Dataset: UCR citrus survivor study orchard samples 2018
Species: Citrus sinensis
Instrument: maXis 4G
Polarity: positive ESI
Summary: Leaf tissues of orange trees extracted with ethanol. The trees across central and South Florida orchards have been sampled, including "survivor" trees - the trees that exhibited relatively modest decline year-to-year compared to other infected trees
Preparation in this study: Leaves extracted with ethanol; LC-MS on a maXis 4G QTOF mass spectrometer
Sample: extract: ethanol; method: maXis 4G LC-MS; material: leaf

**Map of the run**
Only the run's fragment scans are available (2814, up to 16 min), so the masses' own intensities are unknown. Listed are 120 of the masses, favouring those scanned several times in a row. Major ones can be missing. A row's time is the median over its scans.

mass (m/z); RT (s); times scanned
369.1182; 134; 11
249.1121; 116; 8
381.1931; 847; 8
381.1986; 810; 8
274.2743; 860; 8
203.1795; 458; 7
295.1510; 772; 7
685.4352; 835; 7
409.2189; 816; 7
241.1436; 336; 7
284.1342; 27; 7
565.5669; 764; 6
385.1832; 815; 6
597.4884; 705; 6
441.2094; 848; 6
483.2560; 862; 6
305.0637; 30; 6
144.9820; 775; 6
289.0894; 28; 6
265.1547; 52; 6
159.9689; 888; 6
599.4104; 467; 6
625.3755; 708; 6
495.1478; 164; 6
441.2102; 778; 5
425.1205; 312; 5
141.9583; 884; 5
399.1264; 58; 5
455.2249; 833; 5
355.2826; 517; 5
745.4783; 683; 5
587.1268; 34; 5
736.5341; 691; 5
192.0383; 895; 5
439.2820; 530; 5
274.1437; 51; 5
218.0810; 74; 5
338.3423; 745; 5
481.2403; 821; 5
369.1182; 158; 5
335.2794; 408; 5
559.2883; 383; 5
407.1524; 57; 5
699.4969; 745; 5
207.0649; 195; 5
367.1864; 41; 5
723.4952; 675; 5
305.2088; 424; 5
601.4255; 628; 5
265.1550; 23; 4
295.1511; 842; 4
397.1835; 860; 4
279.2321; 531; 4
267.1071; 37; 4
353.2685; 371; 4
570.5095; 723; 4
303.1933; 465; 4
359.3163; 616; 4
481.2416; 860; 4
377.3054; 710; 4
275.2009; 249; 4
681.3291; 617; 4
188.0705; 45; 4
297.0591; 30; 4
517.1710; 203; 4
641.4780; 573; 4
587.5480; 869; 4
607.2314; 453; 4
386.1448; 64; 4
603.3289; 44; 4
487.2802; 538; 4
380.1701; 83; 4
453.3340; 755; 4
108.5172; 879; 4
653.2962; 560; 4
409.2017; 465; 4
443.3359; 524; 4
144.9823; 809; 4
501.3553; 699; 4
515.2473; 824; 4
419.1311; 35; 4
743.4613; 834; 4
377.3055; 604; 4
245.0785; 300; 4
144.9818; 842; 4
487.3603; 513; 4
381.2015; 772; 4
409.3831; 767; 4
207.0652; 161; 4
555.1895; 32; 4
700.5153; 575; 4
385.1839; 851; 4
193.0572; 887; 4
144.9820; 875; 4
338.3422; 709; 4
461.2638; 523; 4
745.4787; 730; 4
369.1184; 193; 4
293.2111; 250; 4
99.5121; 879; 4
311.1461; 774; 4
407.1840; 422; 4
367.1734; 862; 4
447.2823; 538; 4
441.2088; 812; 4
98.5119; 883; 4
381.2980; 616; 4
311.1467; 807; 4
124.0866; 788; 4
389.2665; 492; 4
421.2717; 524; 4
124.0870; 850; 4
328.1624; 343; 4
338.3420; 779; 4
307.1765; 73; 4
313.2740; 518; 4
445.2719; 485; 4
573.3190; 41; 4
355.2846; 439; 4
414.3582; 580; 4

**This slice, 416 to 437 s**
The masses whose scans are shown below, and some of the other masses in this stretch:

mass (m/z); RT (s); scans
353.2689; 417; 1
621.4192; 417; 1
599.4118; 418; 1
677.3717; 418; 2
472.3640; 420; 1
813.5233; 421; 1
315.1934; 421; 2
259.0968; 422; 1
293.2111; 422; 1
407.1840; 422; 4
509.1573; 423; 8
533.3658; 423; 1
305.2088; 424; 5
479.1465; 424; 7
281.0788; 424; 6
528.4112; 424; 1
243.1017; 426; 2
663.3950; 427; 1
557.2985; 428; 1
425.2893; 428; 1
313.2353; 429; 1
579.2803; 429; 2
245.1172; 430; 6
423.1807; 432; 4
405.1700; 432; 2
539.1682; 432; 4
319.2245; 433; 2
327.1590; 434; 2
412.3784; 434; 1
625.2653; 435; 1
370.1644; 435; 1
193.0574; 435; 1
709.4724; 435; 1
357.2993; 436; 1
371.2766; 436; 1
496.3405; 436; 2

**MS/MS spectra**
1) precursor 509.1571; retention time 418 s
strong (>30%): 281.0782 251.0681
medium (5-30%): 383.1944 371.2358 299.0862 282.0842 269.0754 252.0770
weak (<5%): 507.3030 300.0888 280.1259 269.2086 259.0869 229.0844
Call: Ion C29H26NaO7+, likely [M+Na]+ of C29H26O7; structure open. A better scan would help confirm this. Confidence 0.86.
Assigned peaks: m/z 281.0782 C15H14NaO4+; m/z 251.0681 C14H12NaO3+

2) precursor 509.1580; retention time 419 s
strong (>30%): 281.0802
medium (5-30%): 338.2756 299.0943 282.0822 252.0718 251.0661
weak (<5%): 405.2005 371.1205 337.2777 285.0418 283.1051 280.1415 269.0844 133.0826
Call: Best ion formula, uncertain: C29H26NaO7+. A better scan would help confirm this. Confidence 0.72.
Assigned peaks: m/z 281.0802 C17H13O4+

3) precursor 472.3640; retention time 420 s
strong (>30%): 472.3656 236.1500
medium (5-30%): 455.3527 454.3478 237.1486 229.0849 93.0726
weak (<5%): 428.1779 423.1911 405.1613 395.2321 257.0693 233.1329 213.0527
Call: Lipid: LDGTS 16:1 (C26H49NO6, [M+H]+). The chain is known only by its carbons and double bonds.
Assigned peaks: m/z 472.3656 C26H50NO6+ precursor; m/z 237.1486 C14H21O3+; m/z 233.1329 C18H17+

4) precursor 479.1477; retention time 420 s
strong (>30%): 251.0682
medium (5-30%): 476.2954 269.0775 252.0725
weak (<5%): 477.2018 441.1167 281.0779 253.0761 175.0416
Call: Best ion formula, uncertain: C28H24NaO6+. A better scan would help confirm this. Confidence 0.90.
Assigned peaks: m/z 281.0779 C15H14NaO4+; m/z 269.0775 C14H14NaO4+; m/z 251.0682 C14H12NaO3+

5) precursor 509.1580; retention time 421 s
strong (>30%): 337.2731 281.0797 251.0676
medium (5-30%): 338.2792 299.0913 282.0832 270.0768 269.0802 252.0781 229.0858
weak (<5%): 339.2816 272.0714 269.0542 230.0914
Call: Ion C29H26NaO7+, likely [M+Na]+ of C29H26O7; structure open. A better scan would help confirm this. Confidence 0.72.
Assigned peaks: m/z 299.0913 C17H15O5+; m/z 281.0797 C17H13O4+; m/z 269.0802 C16H13O4+; m/z 251.0676 C14H12NaO3+; m/z 229.0858 C14H13O3+

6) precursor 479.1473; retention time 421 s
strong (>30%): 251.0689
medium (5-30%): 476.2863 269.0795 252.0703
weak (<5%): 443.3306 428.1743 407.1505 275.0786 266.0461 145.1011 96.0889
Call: The ion is C28H24NaO6+. A better scan would help confirm this. Confidence 0.96.
Assigned peaks: m/z 269.0795 C16H13O4+; m/z 251.0689 C16H11O3+

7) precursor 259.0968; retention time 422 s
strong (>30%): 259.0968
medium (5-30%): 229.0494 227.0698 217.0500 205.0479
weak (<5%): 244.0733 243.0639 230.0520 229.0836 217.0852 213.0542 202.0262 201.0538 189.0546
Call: The ion is C15H15O4+. Confidence 1.00.
Assigned peaks: m/z 259.0968 C15H15O4+ precursor; m/z 244.0733 C14H12O4+•; m/z 243.0639 C14H11O4+; m/z 229.0494 C13H9O4+; m/z 227.0698 C14H11O3+; m/z 217.0852 C13H13O3+; m/z 217.0500 C12H9O4+; m/z 213.0542 C13H9O3+; m/z 201.0538 C12H9O3+; m/z 189.0546 C11H9O3+

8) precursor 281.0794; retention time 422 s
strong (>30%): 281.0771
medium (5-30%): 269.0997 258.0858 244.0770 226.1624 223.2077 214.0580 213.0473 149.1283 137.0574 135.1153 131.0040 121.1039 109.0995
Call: Best ion formula, uncertain: C15H14NaO4+. A better scan would help confirm this.

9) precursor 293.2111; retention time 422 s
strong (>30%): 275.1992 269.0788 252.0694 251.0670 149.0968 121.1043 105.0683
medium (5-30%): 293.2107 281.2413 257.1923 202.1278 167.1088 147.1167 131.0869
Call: Best ion formula, uncertain: C18H29O3+. Some main peaks are unassigned, so the spectrum may be mixed.

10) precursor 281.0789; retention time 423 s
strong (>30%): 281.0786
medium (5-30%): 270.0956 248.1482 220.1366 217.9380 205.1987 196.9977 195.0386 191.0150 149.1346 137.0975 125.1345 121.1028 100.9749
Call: Best ion formula, uncertain: C15H14NaO4+. A better scan would help confirm this.

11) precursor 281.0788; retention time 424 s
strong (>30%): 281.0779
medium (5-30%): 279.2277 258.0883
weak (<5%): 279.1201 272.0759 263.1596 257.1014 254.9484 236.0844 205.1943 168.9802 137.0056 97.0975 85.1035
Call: Best ion formula, uncertain: C15H14NaO4+. A better scan would help confirm this.

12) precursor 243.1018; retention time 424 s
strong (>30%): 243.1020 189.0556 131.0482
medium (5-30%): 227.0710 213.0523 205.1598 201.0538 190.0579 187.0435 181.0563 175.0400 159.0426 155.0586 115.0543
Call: Ion C15H15O3+, likely [M+H]+ of C15H14O3; structure open.

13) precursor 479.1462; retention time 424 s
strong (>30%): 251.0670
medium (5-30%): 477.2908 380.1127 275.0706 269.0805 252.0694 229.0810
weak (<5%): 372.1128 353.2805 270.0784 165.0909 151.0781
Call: Best ion formula, uncertain: C28H24NaO6+. A better scan would help confirm this. Confidence 0.90.
Assigned peaks: m/z 275.0706 C18H11O3+; m/z 269.0805 C16H13O4+; m/z 251.0670 C14H12NaO3+; m/z 165.0909 C10H13O2+

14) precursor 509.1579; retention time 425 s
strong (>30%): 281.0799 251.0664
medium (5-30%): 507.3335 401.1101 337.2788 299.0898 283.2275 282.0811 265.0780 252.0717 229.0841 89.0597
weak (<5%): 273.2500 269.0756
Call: Ion C29H26NaO7+, likely [M+Na]+ of C29H26O7; structure open. A better scan would help confirm this. Confidence 0.85.
Assigned peaks: m/z 281.0799 C17H13O4+; m/z 251.0664 C14H12NaO3+; m/z 229.0841 C12H14NaO3+

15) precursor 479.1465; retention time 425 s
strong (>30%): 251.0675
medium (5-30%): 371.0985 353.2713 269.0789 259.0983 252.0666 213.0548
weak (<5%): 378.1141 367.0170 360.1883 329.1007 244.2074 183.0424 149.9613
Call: Best ion formula, uncertain: C28H24NaO6+. Confidence 0.63.
Assigned peaks: m/z 329.1007 C18H17O6+; m/z 269.0789 C14H14NaO4+; m/z 251.0675 C14H12NaO3+; m/z 213.0548 C13H9O3+

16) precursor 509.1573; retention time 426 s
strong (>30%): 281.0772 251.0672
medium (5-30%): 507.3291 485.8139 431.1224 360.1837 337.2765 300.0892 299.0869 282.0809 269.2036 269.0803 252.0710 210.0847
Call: Ion C29H26NaO7+, likely [M+Na]+ of C29H26O7; structure open. A better scan would help confirm this. Confidence 0.86.
Assigned peaks: m/z 281.0772 C15H14NaO4+; m/z 269.0803 C16H13O4+; m/z 251.0672 C14H12NaO3+

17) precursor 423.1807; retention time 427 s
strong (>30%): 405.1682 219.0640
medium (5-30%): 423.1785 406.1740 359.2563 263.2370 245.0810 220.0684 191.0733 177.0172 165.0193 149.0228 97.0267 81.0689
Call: The ion is C25H27O6+. Confidence 0.96.
Assigned peaks: m/z 423.1785 C25H27O6+ precursor; m/z 405.1682 C25H25O5+; m/z 245.0810 C14H13O4+; m/z 219.0640 C12H11O4+; m/z 177.0172 C9H5O4+; m/z 149.0228 C8H5O3+; m/z 81.0689 C6H9+

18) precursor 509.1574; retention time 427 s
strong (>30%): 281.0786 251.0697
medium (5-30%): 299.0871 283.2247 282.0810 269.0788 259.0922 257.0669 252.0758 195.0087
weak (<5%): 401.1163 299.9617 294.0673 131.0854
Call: Ion C29H26NaO7+, likely [M+Na]+ of C29H26O7; structure open. A better scan would help confirm this. Confidence 0.86.
Assigned peaks: m/z 281.0786 C15H14NaO4+; m/z 269.0788 C14H14NaO4+; m/z 251.0697 C16H11O3+; m/z 131.0854 C10H11+

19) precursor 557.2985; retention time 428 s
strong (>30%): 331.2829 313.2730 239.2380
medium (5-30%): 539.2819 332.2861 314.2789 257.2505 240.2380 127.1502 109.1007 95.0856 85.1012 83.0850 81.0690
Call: Tentatively the lipid SQMG 16:0 (C25H48O11S, [M+H]+). A better scan would help confirm this. Confidence 0.61.
Assigned peaks: m/z 331.2829 C19H39O4+; m/z 313.2730 C19H37O3+; m/z 109.1007 C8H13+; m/z 95.0856 C7H11+; m/z 85.1012 C6H13+; m/z 83.0850 C6H11+; m/z 81.0690 C6H9+

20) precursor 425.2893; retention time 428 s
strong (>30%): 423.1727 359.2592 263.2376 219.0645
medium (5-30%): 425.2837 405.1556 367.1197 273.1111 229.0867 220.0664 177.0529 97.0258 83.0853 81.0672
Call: Best ion formula, uncertain: C24H41O6+.

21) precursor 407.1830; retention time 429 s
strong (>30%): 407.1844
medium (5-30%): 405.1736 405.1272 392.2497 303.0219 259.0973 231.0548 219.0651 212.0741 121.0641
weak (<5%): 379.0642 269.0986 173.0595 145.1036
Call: Unassigned.

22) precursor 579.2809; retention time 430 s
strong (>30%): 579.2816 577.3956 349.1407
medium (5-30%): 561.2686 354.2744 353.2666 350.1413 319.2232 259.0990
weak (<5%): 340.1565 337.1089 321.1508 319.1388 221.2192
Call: Appears at about the same time as scan 19, and the two masses fit one molecule, C25H48O11S, as [M+H]+ there and [M+Na]+ here. So this ion is probably C25H48NaO11S+.

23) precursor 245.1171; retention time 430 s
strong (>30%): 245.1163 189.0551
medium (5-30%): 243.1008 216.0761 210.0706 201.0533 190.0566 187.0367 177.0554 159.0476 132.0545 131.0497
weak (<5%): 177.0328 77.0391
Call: Tentatively Osthole, COc1ccc2ccc(=O)oc2c1CC=C(C)C (C15H16O3, [M+H]+). Confidence 0.57. Likely class: Coumarins and derivatives.
Structure candidates for C15H16O3 [M+H]+, most likely first: Osthole, COc1ccc2ccc(=O)oc2c1CC=C(C)C 0.57; 7-methoxy-8-pent-2-enylchromen-2-one, CCC=CCc1c(OC)ccc2ccc(=O)oc12 0.04; 7-methoxy-8-(3-methylbut-3-enyl)chromen-2-one, C=C(C)CCc1c(OC)ccc2ccc(=O)oc12 0.04; none of these 0.35
Assigned peaks: m/z 245.1163 C15H17O3+ precursor; m/z 189.0551 C11H9O3+; m/z 131.0497 C9H7O+; m/z 77.0391 C6H5+

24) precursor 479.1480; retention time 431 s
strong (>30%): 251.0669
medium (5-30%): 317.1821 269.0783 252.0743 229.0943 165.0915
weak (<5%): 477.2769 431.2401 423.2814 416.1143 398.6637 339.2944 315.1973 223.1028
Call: Best ion formula, uncertain: C28H24NaO6+. A better scan would help confirm this. Confidence 0.86.
Assigned peaks: m/z 269.0783 C14H14NaO4+; m/z 252.0743 C14H13NaO3+•; m/z 251.0669 C14H12NaO3+; m/z 165.0915 C10H13O2+

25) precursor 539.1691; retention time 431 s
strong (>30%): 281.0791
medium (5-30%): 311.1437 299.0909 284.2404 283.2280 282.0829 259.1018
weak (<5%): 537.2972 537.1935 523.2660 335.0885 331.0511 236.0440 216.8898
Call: Best ion formula, uncertain: C30H28NaO8+. Confidence 0.70.
Assigned peaks: m/z 335.0885 C18H16NaO5+; m/z 311.1437 C23H19O+; m/z 299.0909 C17H15O5+

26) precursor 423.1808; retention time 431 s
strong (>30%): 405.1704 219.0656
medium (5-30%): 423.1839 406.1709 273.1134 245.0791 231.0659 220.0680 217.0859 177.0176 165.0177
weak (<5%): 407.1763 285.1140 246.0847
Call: Ion C25H27O6+, likely [M+H]+ of C25H26O6; structure open. Confidence 0.98. Likely class: Flavonoids.
Structure candidates for C25H26O6 [M+H]+, most likely first: C=C(C)C(O)Cc1cc(C2CC(=O)c3c(O)cc4c(c3O2)C=CC(C)(C)O4)ccc1O (in silico) 0.15; none of these 0.85
Assigned peaks: m/z 423.1839 C25H27O6+ precursor; m/z 405.1704 C25H25O5+; m/z 219.0656 C12H11O4+; m/z 217.0859 C13H13O3+; m/z 177.0176 C9H5O4+; m/z 165.0177 C8H5O4+

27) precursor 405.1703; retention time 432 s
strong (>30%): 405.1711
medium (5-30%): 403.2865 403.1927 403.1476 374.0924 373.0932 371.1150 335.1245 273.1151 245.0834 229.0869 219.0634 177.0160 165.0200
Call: Best ion formula, uncertain: C25H25O5+. This ion alone may not settle the call.

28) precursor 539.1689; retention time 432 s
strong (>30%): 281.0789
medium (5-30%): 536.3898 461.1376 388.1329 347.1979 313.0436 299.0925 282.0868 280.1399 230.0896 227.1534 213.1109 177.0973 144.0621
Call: Best ion formula, uncertain: C30H28NaO8+. Confidence 0.82.
Assigned peaks: m/z 461.1376 C30H21O5+; m/z 282.0868 C15H15NaO4+•; m/z 281.0789 C15H14NaO4+; m/z 213.1109 C11H17O4+

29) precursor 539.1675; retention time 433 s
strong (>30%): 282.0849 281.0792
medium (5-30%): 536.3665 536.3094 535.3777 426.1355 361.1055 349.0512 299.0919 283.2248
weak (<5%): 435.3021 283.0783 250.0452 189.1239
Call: Best ion formula, uncertain: C30H28NaO8+. Confidence 0.89.
Assigned peaks: m/z 299.0919 C17H15O5+; m/z 283.0783 C11H16NaO7+; m/z 189.1239 C11H18NaO+

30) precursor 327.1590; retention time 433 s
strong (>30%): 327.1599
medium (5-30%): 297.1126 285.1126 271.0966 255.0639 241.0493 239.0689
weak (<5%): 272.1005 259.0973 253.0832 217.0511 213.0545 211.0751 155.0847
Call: Ion C20H23O4+, likely [M+H]+ of C20H22O4; structure open. Confidence 0.98.
Structure candidates for C20H22O4 [M+H]+, most likely first: Dentatin, C=CC(C)(C)c1c2c(c(OC)c3ccc(=O)oc13)C=CC(C)(C)O2 0.29; C=CC(C)(C)c1c(OC)c2c(c3ccc(=O)oc13)OC(C)(C)C=C2 0.17; none of these 0.54
Assigned peaks: m/z 327.1599 C20H23O4+ precursor; m/z 297.1126 C18H17O4+; m/z 285.1126 C17H17O4+; m/z 271.0966 C16H15O4+; m/z 255.0639 C15H11O4+; m/z 241.0493 C14H9O4+; m/z 239.0689 C15H11O3+; m/z 213.0545 C13H9O3+; m/z 211.0751 C14H11O2+; m/z 155.0847 C12H11+

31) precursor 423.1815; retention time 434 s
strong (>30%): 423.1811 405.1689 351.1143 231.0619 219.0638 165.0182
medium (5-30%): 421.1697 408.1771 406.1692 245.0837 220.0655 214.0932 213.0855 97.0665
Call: The ion is C25H27O6+. A better scan would help confirm this.

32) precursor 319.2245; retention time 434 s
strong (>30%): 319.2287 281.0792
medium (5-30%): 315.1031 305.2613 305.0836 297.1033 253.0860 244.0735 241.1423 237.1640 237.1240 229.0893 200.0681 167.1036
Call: Not annotated.

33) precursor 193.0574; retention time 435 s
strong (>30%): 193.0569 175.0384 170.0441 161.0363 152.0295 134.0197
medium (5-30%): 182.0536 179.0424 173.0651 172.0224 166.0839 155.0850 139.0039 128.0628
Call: No confident match or formula.

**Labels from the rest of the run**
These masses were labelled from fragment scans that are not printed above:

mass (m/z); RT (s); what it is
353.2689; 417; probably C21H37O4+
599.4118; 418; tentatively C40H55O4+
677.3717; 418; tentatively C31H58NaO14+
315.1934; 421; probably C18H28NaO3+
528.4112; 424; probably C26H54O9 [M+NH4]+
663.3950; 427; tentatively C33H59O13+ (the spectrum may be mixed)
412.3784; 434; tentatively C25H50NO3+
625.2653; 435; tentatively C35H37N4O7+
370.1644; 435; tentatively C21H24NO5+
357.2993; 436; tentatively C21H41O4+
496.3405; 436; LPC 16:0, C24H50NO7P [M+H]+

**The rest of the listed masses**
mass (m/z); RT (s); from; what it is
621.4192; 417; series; probably an ethoxylated polymer, in a series 44.026 Da apart in neutral mass
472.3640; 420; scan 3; LDGTS 16:1, C26H49NO6 [M+H]+
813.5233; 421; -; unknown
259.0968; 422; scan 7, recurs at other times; C15H15O4+ (perhaps background, or a peak's tail)
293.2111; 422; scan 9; tentatively C18H29O3+ (the spectrum may be mixed)
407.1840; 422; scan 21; unknown
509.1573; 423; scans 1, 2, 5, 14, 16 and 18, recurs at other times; probably C29H26O7 [M+Na]+ (perhaps background, or a peak's tail)
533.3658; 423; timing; probably [M+Na]+ of the molecule that gives 528.4112 (C26H54O9)
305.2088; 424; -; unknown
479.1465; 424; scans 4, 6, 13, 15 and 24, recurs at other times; tentatively C28H24NaO6+ (perhaps background, or a peak's tail)
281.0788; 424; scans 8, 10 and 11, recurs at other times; tentatively C15H14NaO4+ (perhaps background, or a peak's tail)
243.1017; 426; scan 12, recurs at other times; probably C15H14O3 [M+H]+ (perhaps background, or a peak's tail)
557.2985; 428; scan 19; tentatively SQMG 16:0, C25H48O11S [M+H]+
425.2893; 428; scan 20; tentatively C24H41O6+
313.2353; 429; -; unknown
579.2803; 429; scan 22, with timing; probably [M+Na]+ of the molecule that gives 557.2985 (tentatively SQMG 16:0)
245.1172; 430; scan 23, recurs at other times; tentatively Osthole, C15H16O3 [M+H]+ (perhaps background, or a peak's tail)
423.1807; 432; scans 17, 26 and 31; probably C25H26O6 [M+H]+
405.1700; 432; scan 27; tentatively C25H25O5+
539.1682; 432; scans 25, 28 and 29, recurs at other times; tentatively C30H28NaO8+ (perhaps background, or a peak's tail)
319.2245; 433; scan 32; unknown
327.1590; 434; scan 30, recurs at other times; probably C20H22O4 [M+H]+ (perhaps background, or a peak's tail)
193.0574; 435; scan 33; unknown
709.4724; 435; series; probably an ethoxylated polymer, in a series 44.026 Da apart in neutral mass
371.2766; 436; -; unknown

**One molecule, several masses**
- At 424 s, 2 masses probably come from one molecule, C26H54O9: 528.4112 [M+NH4]+ and 533.3658 [M+Na]+.
- At 428 s, 2 masses probably come from one molecule, tentatively SQMG 16:0 (C25H48O11S): 557.2985 [M+H]+ and 579.2803 [M+Na]+.